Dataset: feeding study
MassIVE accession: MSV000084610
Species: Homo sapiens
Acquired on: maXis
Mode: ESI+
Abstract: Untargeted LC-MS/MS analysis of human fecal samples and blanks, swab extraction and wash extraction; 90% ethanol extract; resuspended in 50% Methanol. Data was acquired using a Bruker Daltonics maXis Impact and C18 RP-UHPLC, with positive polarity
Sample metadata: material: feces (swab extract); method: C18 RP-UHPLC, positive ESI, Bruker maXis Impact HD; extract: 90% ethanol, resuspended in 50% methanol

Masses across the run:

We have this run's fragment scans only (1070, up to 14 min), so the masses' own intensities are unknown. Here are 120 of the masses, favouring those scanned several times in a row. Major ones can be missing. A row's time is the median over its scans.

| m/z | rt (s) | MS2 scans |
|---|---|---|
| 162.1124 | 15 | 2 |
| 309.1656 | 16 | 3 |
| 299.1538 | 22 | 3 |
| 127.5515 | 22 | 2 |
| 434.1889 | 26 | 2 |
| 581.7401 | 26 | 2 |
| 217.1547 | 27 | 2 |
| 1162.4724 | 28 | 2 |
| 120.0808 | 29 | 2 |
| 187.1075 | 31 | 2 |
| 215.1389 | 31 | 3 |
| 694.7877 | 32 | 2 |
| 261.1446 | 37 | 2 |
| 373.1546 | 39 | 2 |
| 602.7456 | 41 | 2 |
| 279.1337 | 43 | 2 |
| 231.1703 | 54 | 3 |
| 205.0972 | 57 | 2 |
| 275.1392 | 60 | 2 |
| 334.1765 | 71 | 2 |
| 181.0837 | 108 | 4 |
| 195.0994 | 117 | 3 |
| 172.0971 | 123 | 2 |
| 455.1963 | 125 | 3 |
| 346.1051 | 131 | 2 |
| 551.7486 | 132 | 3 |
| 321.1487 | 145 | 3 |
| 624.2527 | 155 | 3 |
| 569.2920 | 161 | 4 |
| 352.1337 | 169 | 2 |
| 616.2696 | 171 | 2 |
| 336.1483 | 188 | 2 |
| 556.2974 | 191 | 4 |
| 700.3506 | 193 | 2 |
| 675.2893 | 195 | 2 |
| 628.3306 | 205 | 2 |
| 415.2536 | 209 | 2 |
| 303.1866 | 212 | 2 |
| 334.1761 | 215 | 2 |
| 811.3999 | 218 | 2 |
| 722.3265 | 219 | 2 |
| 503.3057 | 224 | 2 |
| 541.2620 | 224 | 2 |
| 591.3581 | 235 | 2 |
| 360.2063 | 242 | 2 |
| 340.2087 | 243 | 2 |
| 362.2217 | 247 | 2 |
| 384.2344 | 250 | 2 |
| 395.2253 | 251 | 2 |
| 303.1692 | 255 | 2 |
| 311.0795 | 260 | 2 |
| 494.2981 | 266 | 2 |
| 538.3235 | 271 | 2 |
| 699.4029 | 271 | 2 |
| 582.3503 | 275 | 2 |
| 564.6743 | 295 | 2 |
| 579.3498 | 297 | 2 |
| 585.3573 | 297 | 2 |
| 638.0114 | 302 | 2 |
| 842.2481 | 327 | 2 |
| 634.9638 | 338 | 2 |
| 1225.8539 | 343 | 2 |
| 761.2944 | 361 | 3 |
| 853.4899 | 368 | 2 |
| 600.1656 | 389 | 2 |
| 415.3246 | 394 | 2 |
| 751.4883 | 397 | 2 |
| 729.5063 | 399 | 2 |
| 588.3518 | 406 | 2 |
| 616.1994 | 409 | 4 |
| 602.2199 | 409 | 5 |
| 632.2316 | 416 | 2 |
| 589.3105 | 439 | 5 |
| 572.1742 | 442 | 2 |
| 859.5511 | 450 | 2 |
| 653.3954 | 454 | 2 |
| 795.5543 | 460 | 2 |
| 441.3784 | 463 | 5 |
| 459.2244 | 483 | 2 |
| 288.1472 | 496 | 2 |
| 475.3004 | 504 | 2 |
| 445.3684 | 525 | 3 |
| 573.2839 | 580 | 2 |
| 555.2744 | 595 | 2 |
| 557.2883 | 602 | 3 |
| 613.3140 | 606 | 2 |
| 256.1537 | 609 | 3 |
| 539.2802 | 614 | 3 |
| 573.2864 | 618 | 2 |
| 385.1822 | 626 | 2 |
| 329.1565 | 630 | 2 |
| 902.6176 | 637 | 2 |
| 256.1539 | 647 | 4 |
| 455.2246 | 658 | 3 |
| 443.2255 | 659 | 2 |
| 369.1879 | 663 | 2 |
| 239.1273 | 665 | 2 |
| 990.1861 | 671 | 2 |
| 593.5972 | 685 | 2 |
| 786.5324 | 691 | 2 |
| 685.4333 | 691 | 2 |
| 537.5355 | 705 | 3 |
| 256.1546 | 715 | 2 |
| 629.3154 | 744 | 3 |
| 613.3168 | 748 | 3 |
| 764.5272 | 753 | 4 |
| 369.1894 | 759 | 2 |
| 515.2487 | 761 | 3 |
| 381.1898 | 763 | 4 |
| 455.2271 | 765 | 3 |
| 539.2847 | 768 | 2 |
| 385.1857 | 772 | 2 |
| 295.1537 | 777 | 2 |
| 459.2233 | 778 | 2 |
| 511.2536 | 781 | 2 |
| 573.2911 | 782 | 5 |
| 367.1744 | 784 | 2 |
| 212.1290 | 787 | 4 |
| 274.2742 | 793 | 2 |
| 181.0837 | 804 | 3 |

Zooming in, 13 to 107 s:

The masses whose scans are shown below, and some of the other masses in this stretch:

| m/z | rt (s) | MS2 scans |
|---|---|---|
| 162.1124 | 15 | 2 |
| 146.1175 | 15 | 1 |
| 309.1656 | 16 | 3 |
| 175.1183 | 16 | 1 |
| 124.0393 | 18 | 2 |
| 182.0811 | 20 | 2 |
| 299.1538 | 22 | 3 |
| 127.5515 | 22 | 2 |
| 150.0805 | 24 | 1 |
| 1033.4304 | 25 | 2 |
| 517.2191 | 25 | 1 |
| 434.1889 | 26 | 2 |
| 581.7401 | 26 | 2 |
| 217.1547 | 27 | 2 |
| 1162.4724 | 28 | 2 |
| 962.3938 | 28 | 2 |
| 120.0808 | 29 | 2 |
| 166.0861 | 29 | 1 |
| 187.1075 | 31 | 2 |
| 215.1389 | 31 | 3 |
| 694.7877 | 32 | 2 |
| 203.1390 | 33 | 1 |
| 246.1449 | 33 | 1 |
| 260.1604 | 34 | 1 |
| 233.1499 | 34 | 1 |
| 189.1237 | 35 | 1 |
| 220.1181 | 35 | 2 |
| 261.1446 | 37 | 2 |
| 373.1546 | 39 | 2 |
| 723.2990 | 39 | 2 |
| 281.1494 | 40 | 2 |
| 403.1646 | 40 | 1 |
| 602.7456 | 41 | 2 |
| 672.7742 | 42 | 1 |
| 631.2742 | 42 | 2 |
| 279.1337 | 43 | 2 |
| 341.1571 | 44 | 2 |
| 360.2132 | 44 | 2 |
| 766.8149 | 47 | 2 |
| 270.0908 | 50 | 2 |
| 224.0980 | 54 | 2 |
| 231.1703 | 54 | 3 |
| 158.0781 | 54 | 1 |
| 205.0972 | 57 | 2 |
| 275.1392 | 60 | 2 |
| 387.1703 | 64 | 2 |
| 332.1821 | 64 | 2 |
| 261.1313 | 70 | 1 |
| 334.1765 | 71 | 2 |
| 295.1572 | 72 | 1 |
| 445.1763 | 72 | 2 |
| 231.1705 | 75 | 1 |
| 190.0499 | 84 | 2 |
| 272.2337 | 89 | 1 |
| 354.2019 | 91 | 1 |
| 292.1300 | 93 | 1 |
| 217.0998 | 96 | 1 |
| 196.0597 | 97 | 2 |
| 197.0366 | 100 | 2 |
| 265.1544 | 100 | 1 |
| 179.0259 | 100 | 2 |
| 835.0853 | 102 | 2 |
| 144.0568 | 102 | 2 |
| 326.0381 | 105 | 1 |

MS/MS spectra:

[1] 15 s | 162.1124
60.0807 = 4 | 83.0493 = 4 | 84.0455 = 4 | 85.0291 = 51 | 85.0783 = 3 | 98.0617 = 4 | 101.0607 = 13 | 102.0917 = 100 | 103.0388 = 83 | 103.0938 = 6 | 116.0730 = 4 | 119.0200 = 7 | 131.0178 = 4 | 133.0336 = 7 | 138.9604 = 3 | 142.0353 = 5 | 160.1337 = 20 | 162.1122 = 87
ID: The ion is C7H16NO3+.

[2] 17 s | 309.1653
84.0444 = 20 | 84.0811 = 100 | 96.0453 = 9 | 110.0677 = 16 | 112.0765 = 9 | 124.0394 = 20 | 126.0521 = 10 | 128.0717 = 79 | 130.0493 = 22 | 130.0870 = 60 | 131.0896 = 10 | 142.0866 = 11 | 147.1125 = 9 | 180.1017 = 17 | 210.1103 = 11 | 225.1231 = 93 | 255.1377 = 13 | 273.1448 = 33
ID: [M+H]+ of C12H24N2O7; best candidate, uncertain: fructosyl-lysine, NC(CCCCNCC(=O)C(O)C(O)C(O)CO)C(=O)O.
Structure candidates for C12H24N2O7 [M+H]+, most likely first: fructosyl-lysine, NC(CCCCNCC(=O)C(O)C(O)C(O)CO)C(=O)O: 0.58; NC(CCCCNCC1(O)OCC(O)C(O)C1O)C(=O)O: 0.03; not listed: 0.39

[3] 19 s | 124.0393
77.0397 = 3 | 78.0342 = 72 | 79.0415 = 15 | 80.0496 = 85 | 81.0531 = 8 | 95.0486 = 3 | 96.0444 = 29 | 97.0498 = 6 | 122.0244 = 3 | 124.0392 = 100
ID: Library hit: nicotinic acid; C6H5NO2; [M+H]+; O=C(O)c1cccnc1. Could also be Isonicotinic acid (O=C(O)c1ccncc1).

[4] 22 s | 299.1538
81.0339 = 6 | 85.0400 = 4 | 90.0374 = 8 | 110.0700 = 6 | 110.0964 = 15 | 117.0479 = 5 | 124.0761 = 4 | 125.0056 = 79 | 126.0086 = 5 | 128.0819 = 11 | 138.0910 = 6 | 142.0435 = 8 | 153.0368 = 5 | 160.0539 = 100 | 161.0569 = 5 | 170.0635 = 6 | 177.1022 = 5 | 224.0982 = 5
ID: Likely formula C13H22N4O2S ([M+H]+, ion C13H23N4O2S+).

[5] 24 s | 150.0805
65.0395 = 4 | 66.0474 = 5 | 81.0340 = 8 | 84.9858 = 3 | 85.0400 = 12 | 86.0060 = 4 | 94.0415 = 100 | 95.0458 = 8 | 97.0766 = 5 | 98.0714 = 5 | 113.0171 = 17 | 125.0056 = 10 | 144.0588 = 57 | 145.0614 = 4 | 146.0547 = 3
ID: Small ions: 85.0400 C3H5N2O+, 81.0340 C5H5O+.

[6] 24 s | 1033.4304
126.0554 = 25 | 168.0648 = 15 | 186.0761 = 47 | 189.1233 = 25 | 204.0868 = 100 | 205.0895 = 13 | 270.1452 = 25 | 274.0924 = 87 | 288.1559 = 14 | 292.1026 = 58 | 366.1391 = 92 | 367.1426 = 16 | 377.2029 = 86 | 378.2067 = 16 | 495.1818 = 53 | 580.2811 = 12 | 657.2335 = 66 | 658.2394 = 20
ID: Small ions: 126.0554 C6H8NO2+.

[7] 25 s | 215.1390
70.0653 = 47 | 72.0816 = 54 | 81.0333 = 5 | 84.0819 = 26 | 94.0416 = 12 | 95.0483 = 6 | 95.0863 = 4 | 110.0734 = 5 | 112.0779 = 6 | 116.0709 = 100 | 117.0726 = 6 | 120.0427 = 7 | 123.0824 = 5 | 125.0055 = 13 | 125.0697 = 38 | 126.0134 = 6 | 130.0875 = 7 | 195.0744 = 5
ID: Likely formula C10H18N2O3 ([M+H]+, ion C10H19N2O3+).

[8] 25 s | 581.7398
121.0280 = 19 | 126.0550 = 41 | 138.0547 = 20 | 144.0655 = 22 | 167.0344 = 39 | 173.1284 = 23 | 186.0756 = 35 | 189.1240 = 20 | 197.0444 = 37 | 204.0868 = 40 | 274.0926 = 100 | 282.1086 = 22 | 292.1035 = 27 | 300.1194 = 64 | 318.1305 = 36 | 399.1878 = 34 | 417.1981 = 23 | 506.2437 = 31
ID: Small ions: 144.0655 C6H10NO3+, 126.0550 C6H8NO2+.

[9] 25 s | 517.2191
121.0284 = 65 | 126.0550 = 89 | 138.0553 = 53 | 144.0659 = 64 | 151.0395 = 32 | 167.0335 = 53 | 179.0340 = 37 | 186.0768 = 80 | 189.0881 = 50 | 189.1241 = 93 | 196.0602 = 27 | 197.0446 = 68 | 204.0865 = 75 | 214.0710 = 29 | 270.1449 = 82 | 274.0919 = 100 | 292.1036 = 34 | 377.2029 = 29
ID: Tentative formulas, best first: C26H33N2O9+, score 0.09. Small ions: 144.0659 C6H10NO3+, 138.0553 C7H8NO2+, 126.0550 C6H8NO2+.

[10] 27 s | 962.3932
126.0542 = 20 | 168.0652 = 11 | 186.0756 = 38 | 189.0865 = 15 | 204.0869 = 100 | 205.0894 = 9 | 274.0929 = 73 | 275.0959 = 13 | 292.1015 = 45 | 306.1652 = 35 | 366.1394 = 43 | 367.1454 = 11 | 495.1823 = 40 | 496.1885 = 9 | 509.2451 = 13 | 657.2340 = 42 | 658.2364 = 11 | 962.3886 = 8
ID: Not annotated.

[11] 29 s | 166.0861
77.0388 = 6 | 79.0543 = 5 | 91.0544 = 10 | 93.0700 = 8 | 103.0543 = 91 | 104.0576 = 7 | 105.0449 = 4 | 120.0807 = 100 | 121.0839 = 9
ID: The ion is C9H12NO2+. May be an in-source fragment.

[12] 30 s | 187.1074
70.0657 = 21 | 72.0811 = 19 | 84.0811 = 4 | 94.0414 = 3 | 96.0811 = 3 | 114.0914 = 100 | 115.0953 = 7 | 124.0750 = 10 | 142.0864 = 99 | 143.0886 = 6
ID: Likely formula C8H14N2O3 ([M+H]+, ion C8H15N2O3+). Likely class: Carboxylic acids and derivatives.

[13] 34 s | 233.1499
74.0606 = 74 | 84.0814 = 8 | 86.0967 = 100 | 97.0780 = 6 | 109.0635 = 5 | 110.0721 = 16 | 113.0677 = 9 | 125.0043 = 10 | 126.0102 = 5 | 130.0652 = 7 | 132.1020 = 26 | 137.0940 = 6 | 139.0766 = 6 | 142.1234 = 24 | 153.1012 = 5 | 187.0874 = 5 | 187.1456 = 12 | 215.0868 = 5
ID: Likely formula C10H20N2O4 ([M+H]+, ion C10H21N2O4+).
Structure candidates for C10H20N2O4 [M+H]+, most likely first: Thr-Ile, CCC(C)C(NC(=O)C(N)C(C)O)C(=O)O: 0.18; Threonylleucine, CC(C)CC(NC(=O)C(N)C(C)O)C(=O)O: 0.06; not listed: 0.76

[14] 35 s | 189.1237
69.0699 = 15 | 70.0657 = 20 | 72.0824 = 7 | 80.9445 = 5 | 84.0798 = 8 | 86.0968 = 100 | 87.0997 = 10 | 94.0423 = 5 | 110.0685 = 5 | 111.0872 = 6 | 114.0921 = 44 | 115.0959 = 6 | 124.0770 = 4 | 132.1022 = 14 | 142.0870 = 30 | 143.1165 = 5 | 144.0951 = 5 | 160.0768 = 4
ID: Likely formula C8H16N2O3 ([M+H]+, ion C8H17N2O3+).

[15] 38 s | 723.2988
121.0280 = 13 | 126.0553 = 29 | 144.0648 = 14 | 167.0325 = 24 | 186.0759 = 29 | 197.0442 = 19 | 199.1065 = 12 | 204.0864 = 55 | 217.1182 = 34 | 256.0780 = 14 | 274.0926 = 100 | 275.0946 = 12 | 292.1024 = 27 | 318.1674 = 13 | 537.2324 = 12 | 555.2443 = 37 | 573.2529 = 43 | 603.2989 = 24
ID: Small ions: 144.0648 C6H10NO3+, 126.0553 C6H8NO2+.

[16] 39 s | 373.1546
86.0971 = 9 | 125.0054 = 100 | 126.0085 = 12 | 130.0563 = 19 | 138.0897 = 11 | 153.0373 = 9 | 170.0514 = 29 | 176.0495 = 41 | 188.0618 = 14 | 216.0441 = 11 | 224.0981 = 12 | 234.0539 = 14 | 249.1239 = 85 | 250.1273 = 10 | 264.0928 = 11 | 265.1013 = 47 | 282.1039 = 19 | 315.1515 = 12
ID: Small ions: 86.0971 C5H12N+.

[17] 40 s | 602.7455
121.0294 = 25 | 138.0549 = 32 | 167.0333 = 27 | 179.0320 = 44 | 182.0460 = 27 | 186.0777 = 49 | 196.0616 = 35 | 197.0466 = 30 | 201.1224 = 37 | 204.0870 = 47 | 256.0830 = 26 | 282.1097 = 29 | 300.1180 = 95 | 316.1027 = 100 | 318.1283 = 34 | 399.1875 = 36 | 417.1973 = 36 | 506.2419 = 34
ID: No annotation.

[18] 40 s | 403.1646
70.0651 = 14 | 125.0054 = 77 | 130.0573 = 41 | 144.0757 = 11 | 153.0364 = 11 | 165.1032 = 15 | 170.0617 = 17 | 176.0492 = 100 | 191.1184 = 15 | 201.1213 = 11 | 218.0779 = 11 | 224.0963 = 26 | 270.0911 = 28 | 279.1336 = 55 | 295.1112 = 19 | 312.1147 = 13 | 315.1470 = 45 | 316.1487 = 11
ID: Small ions: 70.0651 C4H8N+.

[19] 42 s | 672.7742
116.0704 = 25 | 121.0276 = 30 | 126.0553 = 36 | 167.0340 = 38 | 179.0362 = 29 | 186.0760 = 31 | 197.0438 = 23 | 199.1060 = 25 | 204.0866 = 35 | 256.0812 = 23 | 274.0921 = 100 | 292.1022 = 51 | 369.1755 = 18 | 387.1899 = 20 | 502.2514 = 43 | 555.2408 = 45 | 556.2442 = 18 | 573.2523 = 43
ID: Small ions: 126.0553 C6H8NO2+, 116.0704 C5H10NO2+.

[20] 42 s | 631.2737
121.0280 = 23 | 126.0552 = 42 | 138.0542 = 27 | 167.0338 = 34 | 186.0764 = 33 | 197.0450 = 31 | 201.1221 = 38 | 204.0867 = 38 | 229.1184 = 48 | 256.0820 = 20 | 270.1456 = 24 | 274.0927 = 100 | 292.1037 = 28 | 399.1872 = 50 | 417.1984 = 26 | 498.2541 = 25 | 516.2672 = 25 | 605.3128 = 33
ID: Small ions: 126.0552 C6H8NO2+.

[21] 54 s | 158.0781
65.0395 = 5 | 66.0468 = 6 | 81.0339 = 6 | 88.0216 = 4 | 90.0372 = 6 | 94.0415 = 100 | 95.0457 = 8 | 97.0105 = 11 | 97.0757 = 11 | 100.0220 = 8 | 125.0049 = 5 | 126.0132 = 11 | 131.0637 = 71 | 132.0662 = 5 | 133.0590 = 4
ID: No annotation.

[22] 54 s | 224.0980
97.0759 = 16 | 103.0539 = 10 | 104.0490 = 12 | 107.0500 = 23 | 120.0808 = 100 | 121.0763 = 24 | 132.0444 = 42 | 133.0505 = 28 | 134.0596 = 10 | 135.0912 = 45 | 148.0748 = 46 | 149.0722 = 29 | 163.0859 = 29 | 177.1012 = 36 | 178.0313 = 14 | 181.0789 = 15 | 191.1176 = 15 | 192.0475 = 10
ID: Small ions: 121.0763 C7H9N2+, 97.0759 C5H9N2+.

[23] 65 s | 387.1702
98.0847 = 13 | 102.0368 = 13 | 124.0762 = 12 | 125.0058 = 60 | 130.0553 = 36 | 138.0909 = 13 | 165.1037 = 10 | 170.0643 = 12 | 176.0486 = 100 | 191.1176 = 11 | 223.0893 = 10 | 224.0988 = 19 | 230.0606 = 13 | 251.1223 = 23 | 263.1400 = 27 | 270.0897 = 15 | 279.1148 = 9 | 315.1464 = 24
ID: Small ions: 124.0762 C7H10NO+.

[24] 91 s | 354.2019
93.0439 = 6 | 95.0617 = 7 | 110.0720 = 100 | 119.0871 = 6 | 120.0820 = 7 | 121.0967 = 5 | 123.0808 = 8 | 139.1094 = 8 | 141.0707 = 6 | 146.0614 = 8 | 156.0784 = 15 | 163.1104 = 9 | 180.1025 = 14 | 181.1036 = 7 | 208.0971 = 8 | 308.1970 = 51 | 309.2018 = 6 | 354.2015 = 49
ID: Likely formula C17H27N3O5 ([M+H]+, ion C17H28N3O5+). Likely class: Carboxylic acids and derivatives.
Structure candidates for C17H27N3O5 [M+H]+, most likely first: O=C(O)CCCCCCCCCC(=O)NC(Cc1cnc[nH]1)C(=O)O (in silico): 0.12; CCCCCC1OC(O)CC1n1cnc(CC(NC(C)=O)C(=O)O)c1: 0.07; not listed: 0.81

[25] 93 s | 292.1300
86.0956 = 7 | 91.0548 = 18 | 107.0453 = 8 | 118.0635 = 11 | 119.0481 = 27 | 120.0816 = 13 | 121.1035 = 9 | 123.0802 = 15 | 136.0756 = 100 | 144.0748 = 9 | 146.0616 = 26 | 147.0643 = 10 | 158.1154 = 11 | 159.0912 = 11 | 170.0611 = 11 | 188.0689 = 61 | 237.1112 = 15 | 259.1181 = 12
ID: The ion is C14H18N3O4+.

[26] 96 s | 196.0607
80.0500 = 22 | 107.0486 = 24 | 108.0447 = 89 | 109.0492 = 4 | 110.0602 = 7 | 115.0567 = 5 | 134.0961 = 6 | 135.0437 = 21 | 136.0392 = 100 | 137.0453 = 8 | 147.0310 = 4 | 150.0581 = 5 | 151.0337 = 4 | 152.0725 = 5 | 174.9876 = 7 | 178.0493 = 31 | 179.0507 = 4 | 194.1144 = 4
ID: Level 3: C9H9NO4 | [M+H]+ | N-Acetyl Mesalazine or isomer | CC(=O)Nc1ccc(O)c(C(=O)O)c1

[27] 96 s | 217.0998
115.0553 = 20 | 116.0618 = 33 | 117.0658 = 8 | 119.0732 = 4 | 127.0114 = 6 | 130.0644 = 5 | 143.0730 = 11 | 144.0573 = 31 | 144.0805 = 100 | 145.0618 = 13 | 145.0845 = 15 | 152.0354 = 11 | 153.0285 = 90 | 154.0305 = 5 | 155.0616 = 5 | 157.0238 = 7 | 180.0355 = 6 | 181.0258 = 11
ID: No confident match or formula.

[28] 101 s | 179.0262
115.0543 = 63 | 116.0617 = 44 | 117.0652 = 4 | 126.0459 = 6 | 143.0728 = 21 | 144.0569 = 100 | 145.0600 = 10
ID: Likely formula C10H7ClO ([M+H]+, ion C10H8ClO+).
Structure candidates for C10H7ClO [M+H]+, most likely first: 4-chloronaphthalen-1-ol, Oc1ccc(Cl)c2ccccc12: 0.07; 2-Chloro-6-naphthol, Oc1ccc2cc(Cl)ccc2c1: 0.04; not listed: 0.89

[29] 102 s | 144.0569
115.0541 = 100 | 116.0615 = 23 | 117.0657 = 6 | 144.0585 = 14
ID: Mass differences fit CO to 116.0615. Small ions: 115.0541 C9H7+.

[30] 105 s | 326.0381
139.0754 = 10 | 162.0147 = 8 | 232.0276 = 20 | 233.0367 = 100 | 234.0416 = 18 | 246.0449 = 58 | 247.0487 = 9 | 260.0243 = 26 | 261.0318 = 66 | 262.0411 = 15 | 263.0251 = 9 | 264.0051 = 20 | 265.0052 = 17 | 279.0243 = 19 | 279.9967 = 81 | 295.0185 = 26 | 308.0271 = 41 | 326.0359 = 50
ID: [M+H]+ of C11H11N5O3S2, probably Urothion, CSc1c(C(O)CO)sc2nc3nc(N)[nH]c(=O)c3nc12.
Structure candidates for C11H11N5O3S2 [M+H]+, most likely first: Urothion, CSc1c(C(O)CO)sc2nc3nc(N)[nH]c(=O)c3nc12: 0.77; not listed: 0.23

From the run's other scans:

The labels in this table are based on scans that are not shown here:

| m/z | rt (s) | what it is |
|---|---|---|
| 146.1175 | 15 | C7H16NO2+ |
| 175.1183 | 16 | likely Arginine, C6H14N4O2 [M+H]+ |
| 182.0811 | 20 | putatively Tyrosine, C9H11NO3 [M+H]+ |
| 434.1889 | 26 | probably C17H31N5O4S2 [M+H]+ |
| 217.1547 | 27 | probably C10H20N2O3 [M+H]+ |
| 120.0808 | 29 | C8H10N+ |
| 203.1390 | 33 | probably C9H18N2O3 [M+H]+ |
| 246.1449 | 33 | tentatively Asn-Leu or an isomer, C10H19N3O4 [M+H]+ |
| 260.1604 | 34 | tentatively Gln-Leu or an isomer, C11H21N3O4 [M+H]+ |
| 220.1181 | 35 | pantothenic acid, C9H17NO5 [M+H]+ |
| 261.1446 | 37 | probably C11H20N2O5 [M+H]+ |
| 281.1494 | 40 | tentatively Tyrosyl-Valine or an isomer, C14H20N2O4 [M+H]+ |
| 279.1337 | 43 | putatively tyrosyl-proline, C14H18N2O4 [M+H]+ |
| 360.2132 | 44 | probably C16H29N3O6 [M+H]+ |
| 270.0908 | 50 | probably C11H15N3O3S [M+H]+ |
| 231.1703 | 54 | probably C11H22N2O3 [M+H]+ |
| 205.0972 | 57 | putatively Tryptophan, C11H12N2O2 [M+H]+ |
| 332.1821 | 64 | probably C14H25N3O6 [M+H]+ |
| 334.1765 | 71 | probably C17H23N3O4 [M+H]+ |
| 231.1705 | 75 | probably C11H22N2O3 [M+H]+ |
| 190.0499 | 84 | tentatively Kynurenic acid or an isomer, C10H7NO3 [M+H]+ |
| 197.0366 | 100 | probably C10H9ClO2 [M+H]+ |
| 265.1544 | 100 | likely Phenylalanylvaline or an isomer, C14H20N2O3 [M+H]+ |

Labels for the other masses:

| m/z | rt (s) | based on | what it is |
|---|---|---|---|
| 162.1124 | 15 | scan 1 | C7H16NO3+ |
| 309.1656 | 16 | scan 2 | tentatively fructosyl-lysine, C12H24N2O7 [M+H]+ |
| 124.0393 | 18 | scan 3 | putatively nicotinic acid or an isomer, C6H5NO2 [M+H]+ |
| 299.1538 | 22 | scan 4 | probably C13H22N4O2S [M+H]+ |
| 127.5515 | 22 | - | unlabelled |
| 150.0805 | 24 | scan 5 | unlabelled |
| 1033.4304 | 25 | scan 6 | unlabelled |
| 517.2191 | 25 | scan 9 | unlabelled |
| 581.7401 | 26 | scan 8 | unlabelled |
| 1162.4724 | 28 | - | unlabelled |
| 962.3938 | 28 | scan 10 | unlabelled |
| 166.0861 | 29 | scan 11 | C9H12NO2+ |
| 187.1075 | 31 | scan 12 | probably C8H14N2O3 [M+H]+ |
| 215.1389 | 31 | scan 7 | probably C10H18N2O3 [M+H]+ |
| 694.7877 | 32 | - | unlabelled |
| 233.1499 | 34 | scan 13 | probably C10H20N2O4 [M+H]+ |
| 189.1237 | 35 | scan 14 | probably C8H16N2O3 [M+H]+ |
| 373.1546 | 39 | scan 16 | unlabelled |
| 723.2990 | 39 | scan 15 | unlabelled |
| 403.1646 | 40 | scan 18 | unlabelled |
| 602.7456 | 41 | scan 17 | unlabelled |
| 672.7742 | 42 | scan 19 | unlabelled |
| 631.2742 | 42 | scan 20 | unlabelled |
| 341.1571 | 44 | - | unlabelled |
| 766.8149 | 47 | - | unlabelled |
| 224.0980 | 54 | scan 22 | unlabelled |
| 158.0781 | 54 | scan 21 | unlabelled |
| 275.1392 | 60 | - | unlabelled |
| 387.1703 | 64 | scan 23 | unlabelled |
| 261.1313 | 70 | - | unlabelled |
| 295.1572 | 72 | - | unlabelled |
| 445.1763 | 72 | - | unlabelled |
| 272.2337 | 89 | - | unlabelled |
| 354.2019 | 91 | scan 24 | probably C17H27N3O5 [M+H]+ |
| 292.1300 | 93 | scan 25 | C14H18N3O4+ |
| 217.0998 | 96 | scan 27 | unlabelled |
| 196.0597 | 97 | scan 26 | tentatively N-Acetyl Mesalazine or an isomer, C9H9NO4 [M+H]+ |
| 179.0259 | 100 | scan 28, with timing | probably [M+H-H2O]+ of the molecule that gives 197.0366 (C10H9ClO2) |
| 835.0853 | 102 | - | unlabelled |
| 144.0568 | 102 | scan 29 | unlabelled |
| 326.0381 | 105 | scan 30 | likely Urothion, C11H11N5O3S2 [M+H]+ |

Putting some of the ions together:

- At 100 s, 2 masses probably come from one molecule, C10H9ClO2: 197.0366 [M+H]+ and 179.0259 [M+H-H2O]+.